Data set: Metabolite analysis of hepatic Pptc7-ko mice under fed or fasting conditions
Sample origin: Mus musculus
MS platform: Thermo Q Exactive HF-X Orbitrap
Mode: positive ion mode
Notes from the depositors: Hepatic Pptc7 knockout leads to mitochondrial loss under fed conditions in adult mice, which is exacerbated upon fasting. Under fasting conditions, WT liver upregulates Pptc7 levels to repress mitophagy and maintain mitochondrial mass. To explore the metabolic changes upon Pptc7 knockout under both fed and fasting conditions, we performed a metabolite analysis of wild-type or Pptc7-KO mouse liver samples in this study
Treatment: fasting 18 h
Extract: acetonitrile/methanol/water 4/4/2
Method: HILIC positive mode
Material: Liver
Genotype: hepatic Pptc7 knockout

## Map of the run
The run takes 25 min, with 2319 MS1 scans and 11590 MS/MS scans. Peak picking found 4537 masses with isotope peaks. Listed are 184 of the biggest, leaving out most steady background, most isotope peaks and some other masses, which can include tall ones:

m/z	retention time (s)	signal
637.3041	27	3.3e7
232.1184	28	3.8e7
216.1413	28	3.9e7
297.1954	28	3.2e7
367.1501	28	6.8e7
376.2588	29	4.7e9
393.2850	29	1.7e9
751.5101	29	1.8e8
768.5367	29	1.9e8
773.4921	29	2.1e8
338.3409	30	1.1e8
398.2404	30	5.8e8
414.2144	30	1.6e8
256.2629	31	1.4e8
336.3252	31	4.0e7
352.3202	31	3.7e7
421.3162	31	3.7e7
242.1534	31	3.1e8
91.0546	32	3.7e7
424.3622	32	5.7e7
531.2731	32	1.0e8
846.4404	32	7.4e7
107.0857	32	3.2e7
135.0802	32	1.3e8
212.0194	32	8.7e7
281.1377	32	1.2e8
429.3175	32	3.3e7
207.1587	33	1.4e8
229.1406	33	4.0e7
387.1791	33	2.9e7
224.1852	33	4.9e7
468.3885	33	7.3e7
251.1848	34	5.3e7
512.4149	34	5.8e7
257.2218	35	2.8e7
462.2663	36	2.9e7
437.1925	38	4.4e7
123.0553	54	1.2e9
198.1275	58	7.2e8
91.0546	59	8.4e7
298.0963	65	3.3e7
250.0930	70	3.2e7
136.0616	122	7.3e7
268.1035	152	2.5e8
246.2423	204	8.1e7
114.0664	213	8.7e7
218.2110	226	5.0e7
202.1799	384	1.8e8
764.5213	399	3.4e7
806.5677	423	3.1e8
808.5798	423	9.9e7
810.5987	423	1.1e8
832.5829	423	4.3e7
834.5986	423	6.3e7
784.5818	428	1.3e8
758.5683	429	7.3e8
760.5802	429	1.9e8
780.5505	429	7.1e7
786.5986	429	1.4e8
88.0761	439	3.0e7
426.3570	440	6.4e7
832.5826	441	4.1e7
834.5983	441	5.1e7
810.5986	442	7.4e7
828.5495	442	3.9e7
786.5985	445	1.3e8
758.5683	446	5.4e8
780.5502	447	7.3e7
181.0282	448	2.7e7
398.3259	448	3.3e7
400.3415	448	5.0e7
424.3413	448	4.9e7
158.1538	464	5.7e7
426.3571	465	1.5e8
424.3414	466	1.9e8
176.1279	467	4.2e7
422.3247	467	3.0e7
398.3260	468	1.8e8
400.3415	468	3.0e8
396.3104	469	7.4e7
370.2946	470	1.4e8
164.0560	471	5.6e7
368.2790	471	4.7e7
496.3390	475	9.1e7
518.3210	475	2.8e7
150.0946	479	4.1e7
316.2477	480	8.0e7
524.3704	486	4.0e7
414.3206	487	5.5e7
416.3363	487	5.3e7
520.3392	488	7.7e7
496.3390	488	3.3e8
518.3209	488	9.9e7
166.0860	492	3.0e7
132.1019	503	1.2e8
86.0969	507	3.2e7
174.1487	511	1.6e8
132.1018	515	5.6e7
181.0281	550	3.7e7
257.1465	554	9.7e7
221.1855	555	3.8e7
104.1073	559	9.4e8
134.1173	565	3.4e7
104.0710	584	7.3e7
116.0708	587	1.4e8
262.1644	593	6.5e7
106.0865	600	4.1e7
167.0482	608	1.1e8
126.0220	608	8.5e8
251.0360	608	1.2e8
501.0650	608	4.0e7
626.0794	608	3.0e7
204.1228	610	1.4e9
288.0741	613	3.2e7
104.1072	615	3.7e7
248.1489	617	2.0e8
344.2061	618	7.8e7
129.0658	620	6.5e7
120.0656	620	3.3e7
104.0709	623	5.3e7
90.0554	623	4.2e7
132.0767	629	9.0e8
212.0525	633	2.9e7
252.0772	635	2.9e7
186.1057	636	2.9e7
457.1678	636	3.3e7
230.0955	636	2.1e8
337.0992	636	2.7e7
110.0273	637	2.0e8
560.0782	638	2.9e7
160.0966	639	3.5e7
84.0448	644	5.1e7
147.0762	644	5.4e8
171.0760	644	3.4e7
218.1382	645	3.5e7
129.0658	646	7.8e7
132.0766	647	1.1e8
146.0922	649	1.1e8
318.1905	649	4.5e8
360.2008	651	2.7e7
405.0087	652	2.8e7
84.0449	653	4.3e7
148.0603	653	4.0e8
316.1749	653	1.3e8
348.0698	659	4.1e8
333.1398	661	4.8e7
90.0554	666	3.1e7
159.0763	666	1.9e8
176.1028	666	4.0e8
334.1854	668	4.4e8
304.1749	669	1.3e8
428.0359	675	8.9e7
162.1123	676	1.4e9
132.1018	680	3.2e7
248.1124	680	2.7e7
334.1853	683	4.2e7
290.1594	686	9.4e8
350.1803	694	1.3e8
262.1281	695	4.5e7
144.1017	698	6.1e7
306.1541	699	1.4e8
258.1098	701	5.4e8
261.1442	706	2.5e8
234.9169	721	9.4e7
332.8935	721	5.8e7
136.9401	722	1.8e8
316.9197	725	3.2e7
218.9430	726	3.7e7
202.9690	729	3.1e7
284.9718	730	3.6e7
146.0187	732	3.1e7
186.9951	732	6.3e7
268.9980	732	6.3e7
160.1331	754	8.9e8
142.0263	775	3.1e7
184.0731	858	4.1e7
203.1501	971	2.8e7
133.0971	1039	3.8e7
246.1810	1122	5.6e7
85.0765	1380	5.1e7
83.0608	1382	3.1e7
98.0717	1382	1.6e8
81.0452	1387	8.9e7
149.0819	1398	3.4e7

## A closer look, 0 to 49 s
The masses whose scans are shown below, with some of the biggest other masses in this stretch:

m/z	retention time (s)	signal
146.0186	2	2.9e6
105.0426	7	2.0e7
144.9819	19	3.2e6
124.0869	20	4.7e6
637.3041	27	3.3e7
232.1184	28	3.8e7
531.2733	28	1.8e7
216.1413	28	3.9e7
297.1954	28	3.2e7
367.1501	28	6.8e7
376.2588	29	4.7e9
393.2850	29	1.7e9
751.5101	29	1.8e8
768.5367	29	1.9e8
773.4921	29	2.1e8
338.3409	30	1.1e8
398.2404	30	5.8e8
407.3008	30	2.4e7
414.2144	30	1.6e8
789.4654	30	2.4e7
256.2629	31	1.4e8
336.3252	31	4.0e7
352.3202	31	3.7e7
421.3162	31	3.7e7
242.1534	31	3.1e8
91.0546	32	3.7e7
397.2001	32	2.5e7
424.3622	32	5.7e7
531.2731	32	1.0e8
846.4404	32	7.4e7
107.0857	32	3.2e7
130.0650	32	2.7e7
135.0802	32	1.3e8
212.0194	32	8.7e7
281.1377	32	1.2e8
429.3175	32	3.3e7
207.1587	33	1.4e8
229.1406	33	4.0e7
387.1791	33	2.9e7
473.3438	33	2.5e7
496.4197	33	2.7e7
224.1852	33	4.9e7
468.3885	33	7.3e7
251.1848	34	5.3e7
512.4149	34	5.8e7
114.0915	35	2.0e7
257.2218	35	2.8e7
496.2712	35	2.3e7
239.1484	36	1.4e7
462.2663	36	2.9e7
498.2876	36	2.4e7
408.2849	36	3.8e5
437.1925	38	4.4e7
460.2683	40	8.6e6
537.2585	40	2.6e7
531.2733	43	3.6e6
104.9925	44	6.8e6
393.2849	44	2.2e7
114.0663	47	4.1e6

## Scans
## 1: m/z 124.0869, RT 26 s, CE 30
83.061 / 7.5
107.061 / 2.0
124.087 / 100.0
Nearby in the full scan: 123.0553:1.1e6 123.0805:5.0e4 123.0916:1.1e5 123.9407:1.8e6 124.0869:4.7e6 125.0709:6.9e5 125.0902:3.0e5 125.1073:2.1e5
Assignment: Composition C6H10N3+; not identified further. This scan alone may not settle the call. Confidence 0.98.
Peak formulas, by exact mass:
  83.061: C4H7N2+ (loss of C2H3N)
  107.061: C6H7N2+ (loss of NH3)
  124.087: C6H10N3+ precursor

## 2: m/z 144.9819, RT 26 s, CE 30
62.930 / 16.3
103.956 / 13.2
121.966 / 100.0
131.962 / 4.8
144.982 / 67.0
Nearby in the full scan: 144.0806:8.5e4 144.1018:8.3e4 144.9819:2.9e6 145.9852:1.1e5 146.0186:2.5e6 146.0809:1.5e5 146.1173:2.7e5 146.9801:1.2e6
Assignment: Reads as inorganic or metal-containing ion. Confidence 0.80.

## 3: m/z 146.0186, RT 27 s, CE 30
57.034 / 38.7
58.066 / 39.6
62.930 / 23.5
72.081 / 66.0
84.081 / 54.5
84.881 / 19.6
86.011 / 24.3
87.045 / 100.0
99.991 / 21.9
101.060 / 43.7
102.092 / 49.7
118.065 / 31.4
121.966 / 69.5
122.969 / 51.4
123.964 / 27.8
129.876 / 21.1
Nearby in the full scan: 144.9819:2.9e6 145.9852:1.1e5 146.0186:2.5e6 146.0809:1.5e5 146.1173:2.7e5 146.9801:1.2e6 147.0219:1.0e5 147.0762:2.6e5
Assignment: Unknown.

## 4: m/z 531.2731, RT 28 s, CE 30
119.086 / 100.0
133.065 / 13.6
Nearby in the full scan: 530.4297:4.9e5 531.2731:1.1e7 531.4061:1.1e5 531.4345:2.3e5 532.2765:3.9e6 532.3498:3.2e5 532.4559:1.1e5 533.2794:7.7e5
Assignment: Tentative formulas, best first: C33H39O6+ 0.89. Top candidate: [M+H]+ of C33H38O6. If C33H39O6+: fragment formulas: 133.065 C9H9O+, 119.086 C9H11+.

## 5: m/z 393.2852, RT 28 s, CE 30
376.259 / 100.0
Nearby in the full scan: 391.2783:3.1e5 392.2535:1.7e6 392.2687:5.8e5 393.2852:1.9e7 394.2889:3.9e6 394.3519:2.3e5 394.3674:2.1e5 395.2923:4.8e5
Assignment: Ion formula probably C21H37N4O3+. Confidence 0.63.
Ranked candidates for C21H33N3O3 [M+NH4]+:
  CC(C)(C)C(=O)Nc1cc(NC(=O)C(C)(C)C)cc(NC(=O)C(C)(C)C)c1 (45%)
  something else (55%)
Peak formulas, by exact mass:
  376.259: C21H34N3O3+ (loss of NH3)

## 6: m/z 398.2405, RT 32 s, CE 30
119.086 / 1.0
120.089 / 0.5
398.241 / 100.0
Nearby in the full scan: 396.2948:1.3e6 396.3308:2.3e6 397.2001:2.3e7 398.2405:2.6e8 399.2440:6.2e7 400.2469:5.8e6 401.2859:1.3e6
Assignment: Comes out with scan 5, and the two masses fit one molecule, C21H33N3O3, as [M+NH4]+ there and [M+Na]+ here. Likely CC(C)(C)C(=O)Nc1cc(NC(=O)C(C)(C)C)cc(NC(=O)C(C)(C)C)c1 (C21H33N3O3, [M+Na]+). This ion alone may not settle the call. Confidence 0.72.
Peak formulas, by exact mass:
  119.086: C9H11+
  398.241: C21H33N3NaO3+ precursor

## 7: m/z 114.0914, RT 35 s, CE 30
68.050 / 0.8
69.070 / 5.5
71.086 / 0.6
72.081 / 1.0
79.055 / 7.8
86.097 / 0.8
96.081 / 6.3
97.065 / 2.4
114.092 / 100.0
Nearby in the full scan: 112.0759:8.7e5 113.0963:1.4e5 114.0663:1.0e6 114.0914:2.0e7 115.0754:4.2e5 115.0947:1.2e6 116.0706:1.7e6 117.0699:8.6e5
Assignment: Likely Caprolactam, OC1=NCCCCC1 (C6H11NO, [M+H]+). Confidence 0.72.
Ranked candidates for C6H11NO [M+H]+:
  Caprolactam, OC1=NCCCCC1 (72%)
  something else (28%)
Peak formulas, by exact mass:
  68.050: C4H6N+ (loss of C2H6O)
  69.070: C5H9+ (loss of CH3NO)
  71.086: C5H11+ (loss of HNCO)
  72.081: C4H10N+ (loss of C2H2O)
  79.055: C6H7+ (loss of H2O + NH3)
  86.097: C5H12N+ (loss of CO)
  96.081: C6H10N+ (loss of H2O)
  97.065: C6H9O+ (loss of NH3)
  114.092: C6H12NO+ precursor

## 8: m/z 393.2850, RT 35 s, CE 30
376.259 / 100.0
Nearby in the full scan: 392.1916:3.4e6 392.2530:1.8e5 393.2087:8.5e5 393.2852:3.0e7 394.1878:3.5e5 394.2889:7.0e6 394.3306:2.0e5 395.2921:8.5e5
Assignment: Comes out with scan 6, and the two masses fit one molecule, C21H33N3O3, as [M+Na]+ there and [M+NH4]+ here. The ion is then C21H37N4O3+.
Ranked candidates for C21H33N3O3 [M+NH4]+:
  CC(C)(C)C(=O)Nc1cc(NC(=O)C(C)(C)C)cc(NC(=O)C(C)(C)C)c1 (45%)
  something else (55%)
Peak formulas, by exact mass:
  376.259: C21H34N3O3+ (loss of NH3)

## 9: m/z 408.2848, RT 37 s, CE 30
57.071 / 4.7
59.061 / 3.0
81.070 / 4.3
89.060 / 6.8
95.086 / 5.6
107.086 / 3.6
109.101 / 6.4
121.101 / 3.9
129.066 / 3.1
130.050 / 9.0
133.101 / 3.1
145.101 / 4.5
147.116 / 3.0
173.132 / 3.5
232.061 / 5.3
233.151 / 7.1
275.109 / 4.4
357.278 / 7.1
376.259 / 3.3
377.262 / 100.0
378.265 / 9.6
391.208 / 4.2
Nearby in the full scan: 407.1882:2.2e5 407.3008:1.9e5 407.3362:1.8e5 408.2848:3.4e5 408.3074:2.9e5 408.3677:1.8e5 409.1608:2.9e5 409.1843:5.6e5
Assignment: Small ions: 130.050 C5H8NO3+, 109.101 C8H13+, 95.086 C7H11+, 89.060 C4H9O2+. The spectrum may be mixed.

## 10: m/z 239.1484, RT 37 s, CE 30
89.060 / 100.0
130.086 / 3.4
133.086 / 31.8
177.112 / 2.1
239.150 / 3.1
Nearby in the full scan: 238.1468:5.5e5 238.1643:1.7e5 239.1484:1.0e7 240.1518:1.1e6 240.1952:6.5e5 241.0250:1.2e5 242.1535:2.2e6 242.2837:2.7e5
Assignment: Likely pentaethylene glycol, OCCOCCOCCOCCOCCO (C10H22O6, [M+H]+). Confidence 0.90. Class: Organooxygen compounds.
Ranked candidates for C10H22O6 [M+H]+:
  pentaethylene glycol, OCCOCCOCCOCCOCCO (90%)
  something else (10%)
Peak formulas, by exact mass:
  89.060: C4H9O2+ (*CCOCCO)
  133.086: C6H13O3+ (*CCOCCOCCO)
  239.150: C10H23O6+ precursor

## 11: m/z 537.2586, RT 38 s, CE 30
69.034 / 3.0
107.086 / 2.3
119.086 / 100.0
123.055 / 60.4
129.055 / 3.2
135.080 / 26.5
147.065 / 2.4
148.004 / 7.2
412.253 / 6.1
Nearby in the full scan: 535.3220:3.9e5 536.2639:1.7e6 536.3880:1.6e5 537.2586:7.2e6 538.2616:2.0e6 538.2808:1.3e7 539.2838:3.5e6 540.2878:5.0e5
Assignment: Small ions: 135.080 C9H11O+, 123.055 C6H7N2O+, 119.086 C9H11+.

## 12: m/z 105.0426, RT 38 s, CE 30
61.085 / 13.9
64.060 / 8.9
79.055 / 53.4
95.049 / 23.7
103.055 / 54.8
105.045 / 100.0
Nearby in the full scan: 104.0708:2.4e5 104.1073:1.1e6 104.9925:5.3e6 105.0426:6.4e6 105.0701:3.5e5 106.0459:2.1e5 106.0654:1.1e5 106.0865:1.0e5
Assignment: No confident match or formula.

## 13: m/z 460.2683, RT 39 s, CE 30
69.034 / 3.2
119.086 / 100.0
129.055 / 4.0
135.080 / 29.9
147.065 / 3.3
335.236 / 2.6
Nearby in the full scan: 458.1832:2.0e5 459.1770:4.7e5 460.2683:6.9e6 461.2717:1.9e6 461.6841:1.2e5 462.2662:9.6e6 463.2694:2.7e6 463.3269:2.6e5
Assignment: Tentative formulas, best first: C26H38NO6+ 0.87. If C26H38NO6+: peaks explained: 135.080 C9H11O+, 129.055 C6H9O3+, 119.086 C9H11+. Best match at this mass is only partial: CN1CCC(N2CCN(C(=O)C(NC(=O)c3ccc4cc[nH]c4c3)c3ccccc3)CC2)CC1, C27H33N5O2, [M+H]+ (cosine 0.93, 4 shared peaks).

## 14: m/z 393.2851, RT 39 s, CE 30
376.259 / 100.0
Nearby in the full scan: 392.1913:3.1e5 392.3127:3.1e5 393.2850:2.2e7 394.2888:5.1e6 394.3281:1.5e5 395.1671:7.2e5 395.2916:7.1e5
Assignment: Ion formula probably C21H37N4O3+. Confidence 0.63.
Ranked candidates for C21H33N3O3 [M+NH4]+:
  CC(C)(C)C(=O)Nc1cc(NC(=O)C(C)(C)C)cc(NC(=O)C(C)(C)C)c1 (45%)
  something else (55%)
Peak formulas, by exact mass:
  376.259: C21H34N3O3+ (loss of NH3)

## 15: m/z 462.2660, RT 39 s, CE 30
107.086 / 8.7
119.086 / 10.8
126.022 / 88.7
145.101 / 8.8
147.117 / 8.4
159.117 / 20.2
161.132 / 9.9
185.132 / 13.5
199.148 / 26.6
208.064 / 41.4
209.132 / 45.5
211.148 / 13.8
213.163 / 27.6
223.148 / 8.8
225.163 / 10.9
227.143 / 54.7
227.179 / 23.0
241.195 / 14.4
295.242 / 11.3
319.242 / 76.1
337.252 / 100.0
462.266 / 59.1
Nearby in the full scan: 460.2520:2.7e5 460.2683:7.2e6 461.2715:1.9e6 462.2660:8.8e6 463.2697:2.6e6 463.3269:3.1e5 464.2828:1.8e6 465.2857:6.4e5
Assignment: Ion formula probably C26H40NO4S+. Confidence 0.64.
Peak formulas, by exact mass:
  107.086: C8H11+
  119.086: C9H11+
  126.022: C2H8NO3S+
  145.101: C11H13+
  147.117: C11H15+
  159.117: C12H15+
  161.132: C12H17+
  185.132: C14H17+
  199.148: C15H19+
  208.064: C7H14NO4S+
  209.132: C16H17+
  211.148: C16H19+
  213.163: C16H21+
  223.148: C17H19+
  225.163: C17H21+
  227.143: C16H19O+
  227.179: C17H23+
  241.195: C18H25+
  295.242: C22H31+
  319.242: C24H31+
  337.252: C24H33O+
  462.266: C26H40NO4S+ precursor

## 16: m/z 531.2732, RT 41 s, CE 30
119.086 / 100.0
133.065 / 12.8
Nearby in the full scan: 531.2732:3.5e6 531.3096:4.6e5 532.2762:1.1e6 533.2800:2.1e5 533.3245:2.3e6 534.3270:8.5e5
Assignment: Tentative formulas, best first: C33H39O6+ 0.89. Top candidate: [M+H]+ of C33H38O6. If C33H39O6+: peaks explained: 133.065 C9H9O+, 119.086 C9H11+.

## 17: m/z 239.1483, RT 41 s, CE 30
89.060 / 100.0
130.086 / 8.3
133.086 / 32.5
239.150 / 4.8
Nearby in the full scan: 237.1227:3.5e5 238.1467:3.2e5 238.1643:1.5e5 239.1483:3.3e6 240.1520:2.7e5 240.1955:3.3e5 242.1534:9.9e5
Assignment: Likely pentaethylene glycol, OCCOCCOCCOCCOCCO (C10H22O6, [M+H]+). Confidence 0.90. Class: Organooxygen compounds.
Ranked candidates for C10H22O6 [M+H]+:
  pentaethylene glycol, OCCOCCOCCOCCOCCO (90%)
  something else (10%)
Peak formulas, by exact mass:
  89.060: C4H9O2+ (*CCOCCO)
  133.086: C6H13O3+ (*CCOCCOCCO)
  239.150: C10H23O6+ precursor

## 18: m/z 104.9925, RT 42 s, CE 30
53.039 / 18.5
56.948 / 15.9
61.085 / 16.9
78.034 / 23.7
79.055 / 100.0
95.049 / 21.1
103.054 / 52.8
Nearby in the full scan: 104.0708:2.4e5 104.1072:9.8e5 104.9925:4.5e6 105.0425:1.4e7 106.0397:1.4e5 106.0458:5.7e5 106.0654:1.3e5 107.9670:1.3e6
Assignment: Unassigned. The spectrum may be mixed.

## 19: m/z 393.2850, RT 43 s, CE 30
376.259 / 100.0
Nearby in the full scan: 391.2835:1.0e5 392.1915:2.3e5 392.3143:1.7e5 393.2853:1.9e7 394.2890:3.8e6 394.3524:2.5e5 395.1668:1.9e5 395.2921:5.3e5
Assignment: Ion formula probably C21H37N4O3+. Confidence 0.63.
Ranked candidates for C21H33N3O3 [M+NH4]+:
  CC(C)(C)C(=O)Nc1cc(NC(=O)C(C)(C)C)cc(NC(=O)C(C)(C)C)c1 (45%)
  something else (55%)
Peak formulas, by exact mass:
  376.259: C21H34N3O3+ (loss of NH3)

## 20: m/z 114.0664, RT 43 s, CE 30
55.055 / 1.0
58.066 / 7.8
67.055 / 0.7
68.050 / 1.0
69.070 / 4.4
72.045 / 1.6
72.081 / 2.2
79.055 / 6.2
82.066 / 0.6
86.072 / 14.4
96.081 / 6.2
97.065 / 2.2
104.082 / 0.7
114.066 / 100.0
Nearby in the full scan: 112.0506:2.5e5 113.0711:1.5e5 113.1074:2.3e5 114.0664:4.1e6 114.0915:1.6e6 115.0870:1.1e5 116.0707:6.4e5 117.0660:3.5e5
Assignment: Tentatively Creatinine, CN1CC(=O)NC1=N or a related isomer (C4H7N3O, [M+H]+). Confidence 0.59. Class: Carboxylic acids and derivatives.
Ranked candidates:
  Creatinine, CN1CC(=O)NC1=N as [M+H]+ (30%)
  Creatine, CN(CC(=O)O)C(=N)N as [M+H-H2O]+ (6%)
  something else (64%)
Peak formulas, by exact mass:
  58.066: C3H8N+ (loss of CN2O)
  72.045: C3H6NO+ (loss of CH2N2)
  86.072: C3H8N3+ (loss of CO)
  114.066: C4H8N3O+ precursor

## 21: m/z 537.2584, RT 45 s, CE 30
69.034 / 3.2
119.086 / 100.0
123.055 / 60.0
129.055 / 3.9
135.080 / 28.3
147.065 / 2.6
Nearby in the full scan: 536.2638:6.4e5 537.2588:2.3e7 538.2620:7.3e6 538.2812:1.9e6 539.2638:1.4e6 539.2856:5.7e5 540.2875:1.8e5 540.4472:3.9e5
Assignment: Tentative formulas, best first: C30H37N2O7+ 0.80. If C30H37N2O7+: peaks explained: 135.080 C9H11O+, 123.055 C6H7N2O+, 119.086 C9H11+.

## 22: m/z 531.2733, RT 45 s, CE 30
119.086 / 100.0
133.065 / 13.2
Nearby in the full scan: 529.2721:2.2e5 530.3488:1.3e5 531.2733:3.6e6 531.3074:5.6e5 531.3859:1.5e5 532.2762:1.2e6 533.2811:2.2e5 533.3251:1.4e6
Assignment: Tentative formulas, best first: C33H39O6+ 0.86. Top candidate: [M+H]+ of C33H38O6. If C33H39O6+: fragment formulas: 133.065 C9H9O+, 119.086 C9H11+.

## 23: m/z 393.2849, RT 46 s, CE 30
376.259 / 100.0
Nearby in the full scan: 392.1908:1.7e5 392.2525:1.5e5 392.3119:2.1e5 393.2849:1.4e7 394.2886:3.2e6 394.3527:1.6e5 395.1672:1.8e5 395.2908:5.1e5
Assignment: Ion formula probably C21H37N4O3+. Confidence 0.63.
Ranked candidates for C21H33N3O3 [M+NH4]+:
  CC(C)(C)C(=O)Nc1cc(NC(=O)C(C)(C)C)cc(NC(=O)C(C)(C)C)c1 (45%)
  something else (55%)
Peak formulas, by exact mass:
  376.259: C21H34N3O3+ (loss of NH3)

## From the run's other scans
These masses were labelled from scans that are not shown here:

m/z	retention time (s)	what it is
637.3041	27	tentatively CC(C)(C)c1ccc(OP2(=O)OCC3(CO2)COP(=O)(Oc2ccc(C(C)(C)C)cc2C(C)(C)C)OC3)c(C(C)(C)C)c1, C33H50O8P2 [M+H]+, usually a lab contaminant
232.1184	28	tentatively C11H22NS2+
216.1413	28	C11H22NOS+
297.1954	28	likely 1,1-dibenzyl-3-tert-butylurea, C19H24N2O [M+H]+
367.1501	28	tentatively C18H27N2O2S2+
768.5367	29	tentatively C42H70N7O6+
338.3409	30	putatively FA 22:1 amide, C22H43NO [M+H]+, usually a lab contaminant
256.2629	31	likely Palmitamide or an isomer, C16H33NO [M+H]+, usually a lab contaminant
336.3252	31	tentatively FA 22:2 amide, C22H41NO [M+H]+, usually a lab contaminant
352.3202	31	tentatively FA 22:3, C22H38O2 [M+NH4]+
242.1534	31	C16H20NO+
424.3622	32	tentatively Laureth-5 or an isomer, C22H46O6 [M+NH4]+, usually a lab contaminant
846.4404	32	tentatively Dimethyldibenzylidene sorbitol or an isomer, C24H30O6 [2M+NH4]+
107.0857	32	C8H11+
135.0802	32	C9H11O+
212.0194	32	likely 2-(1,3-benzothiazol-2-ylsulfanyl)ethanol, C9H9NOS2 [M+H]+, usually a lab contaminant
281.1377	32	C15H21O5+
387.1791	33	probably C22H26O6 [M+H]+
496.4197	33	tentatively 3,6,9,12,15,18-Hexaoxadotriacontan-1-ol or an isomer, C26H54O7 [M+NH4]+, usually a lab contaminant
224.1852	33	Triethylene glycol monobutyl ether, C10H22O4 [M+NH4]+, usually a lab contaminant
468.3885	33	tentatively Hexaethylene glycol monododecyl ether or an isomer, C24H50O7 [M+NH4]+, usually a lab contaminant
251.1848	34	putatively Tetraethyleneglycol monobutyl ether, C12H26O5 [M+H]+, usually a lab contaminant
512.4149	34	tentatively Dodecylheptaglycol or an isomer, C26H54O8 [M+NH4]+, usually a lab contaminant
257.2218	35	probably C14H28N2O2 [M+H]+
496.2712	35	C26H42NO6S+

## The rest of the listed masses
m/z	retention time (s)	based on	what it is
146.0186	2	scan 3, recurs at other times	unlabelled (perhaps background, or a peak's tail)
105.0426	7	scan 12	unlabelled
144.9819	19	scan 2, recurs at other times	probably an inorganic or metal-containing ion (perhaps background, or a peak's tail)
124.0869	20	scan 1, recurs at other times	probably C6H10N3+ (perhaps background, or a peak's tail)
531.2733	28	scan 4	unlabelled
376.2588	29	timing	probably [M+H]+ of the molecule that gives 398.2404 (C21H33N3O3), usually a lab contaminant
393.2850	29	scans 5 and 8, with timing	probably [M+NH4]+ of the molecule that gives 398.2404 (C21H33N3O3), usually a lab contaminant
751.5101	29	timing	probably [2M+H]+ of the molecule that gives 398.2404 (C21H33N3O3), usually a lab contaminant
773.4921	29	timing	probably [2M+Na]+ of the molecule that gives 398.2404 (C21H33N3O3), usually a lab contaminant
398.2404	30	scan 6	likely CC(C)(C)C(=O)Nc1cc(NC(=O)C(C)(C)C)cc(NC(=O)C(C)(C)C)c1, C21H33N3O3 [M+Na]+, usually a lab contaminant
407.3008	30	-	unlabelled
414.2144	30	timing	probably [M+K]+ of the molecule that gives 398.2404 (C21H33N3O3), usually a lab contaminant
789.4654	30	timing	probably [2M+K]+ of the molecule that gives 398.2404 (C21H33N3O3), usually a lab contaminant
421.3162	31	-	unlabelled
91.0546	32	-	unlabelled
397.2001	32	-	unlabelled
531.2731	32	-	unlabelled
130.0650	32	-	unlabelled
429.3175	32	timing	probably [M+Na]+ of the molecule that gives 424.3622 (tentatively Laureth-5 or an isomer), usually a lab contaminant
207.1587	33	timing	probably [M+H]+ of the molecule that gives 224.1852 (Triethylene glycol monobutyl ether), usually a lab contaminant
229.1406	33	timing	probably [M+Na]+ of the molecule that gives 224.1852 (Triethylene glycol monobutyl ether), usually a lab contaminant
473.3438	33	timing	probably [M+Na]+ of the molecule that gives 468.3885 (tentatively Hexaethylene glycol monododecyl ether or an isomer), usually a lab contaminant
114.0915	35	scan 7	likely Caprolactam, C6H11NO [M+H]+, usually a lab contaminant
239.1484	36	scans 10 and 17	likely pentaethylene glycol, C10H22O6 [M+H]+, usually a lab contaminant
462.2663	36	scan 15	tentatively C26H40NO4S+
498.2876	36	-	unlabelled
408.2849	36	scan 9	unlabelled
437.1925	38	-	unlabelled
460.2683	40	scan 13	unlabelled
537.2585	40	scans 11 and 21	unlabelled
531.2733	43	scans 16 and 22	unlabelled
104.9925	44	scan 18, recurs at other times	unlabelled (perhaps background, or a peak's tail)
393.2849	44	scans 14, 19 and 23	tentatively C21H37N4O3+
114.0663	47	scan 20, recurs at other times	tentatively Creatinine or an isomer, C4H7N3O [M+H]+ (perhaps background, or a peak's tail)

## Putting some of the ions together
- At 30 s, 7 masses probably come from one molecule, likely CC(C)(C)C(=O)Nc1cc(NC(=O)C(C)(C)C)cc(NC(=O)C(C)(C)C)c1 (C21H33N3O3), usually a lab contaminant: 398.2404 [M+Na]+, 376.2588 [M+H]+, 393.2850 [M+NH4]+, 414.2144 [M+K]+, 751.5101 [2M+H]+, 773.4921 [2M+Na]+ and 789.4654 [2M+K]+.
- At 32 s, 2 masses probably come from one molecule, tentatively Laureth-5 or an isomer (C22H46O6), usually a lab contaminant: 424.3622 [M+NH4]+ and 429.3175 [M+Na]+.
- At 33 s, 3 masses probably come from one molecule, Triethylene glycol monobutyl ether (C10H22O4), usually a lab contaminant: 224.1852 [M+NH4]+, 207.1587 [M+H]+ and 229.1406 [M+Na]+.
- At 33 s, 2 masses probably come from one molecule, tentatively Hexaethylene glycol monododecyl ether or an isomer (C24H50O7), usually a lab contaminant: 468.3885 [M+NH4]+ and 473.3438 [M+Na]+.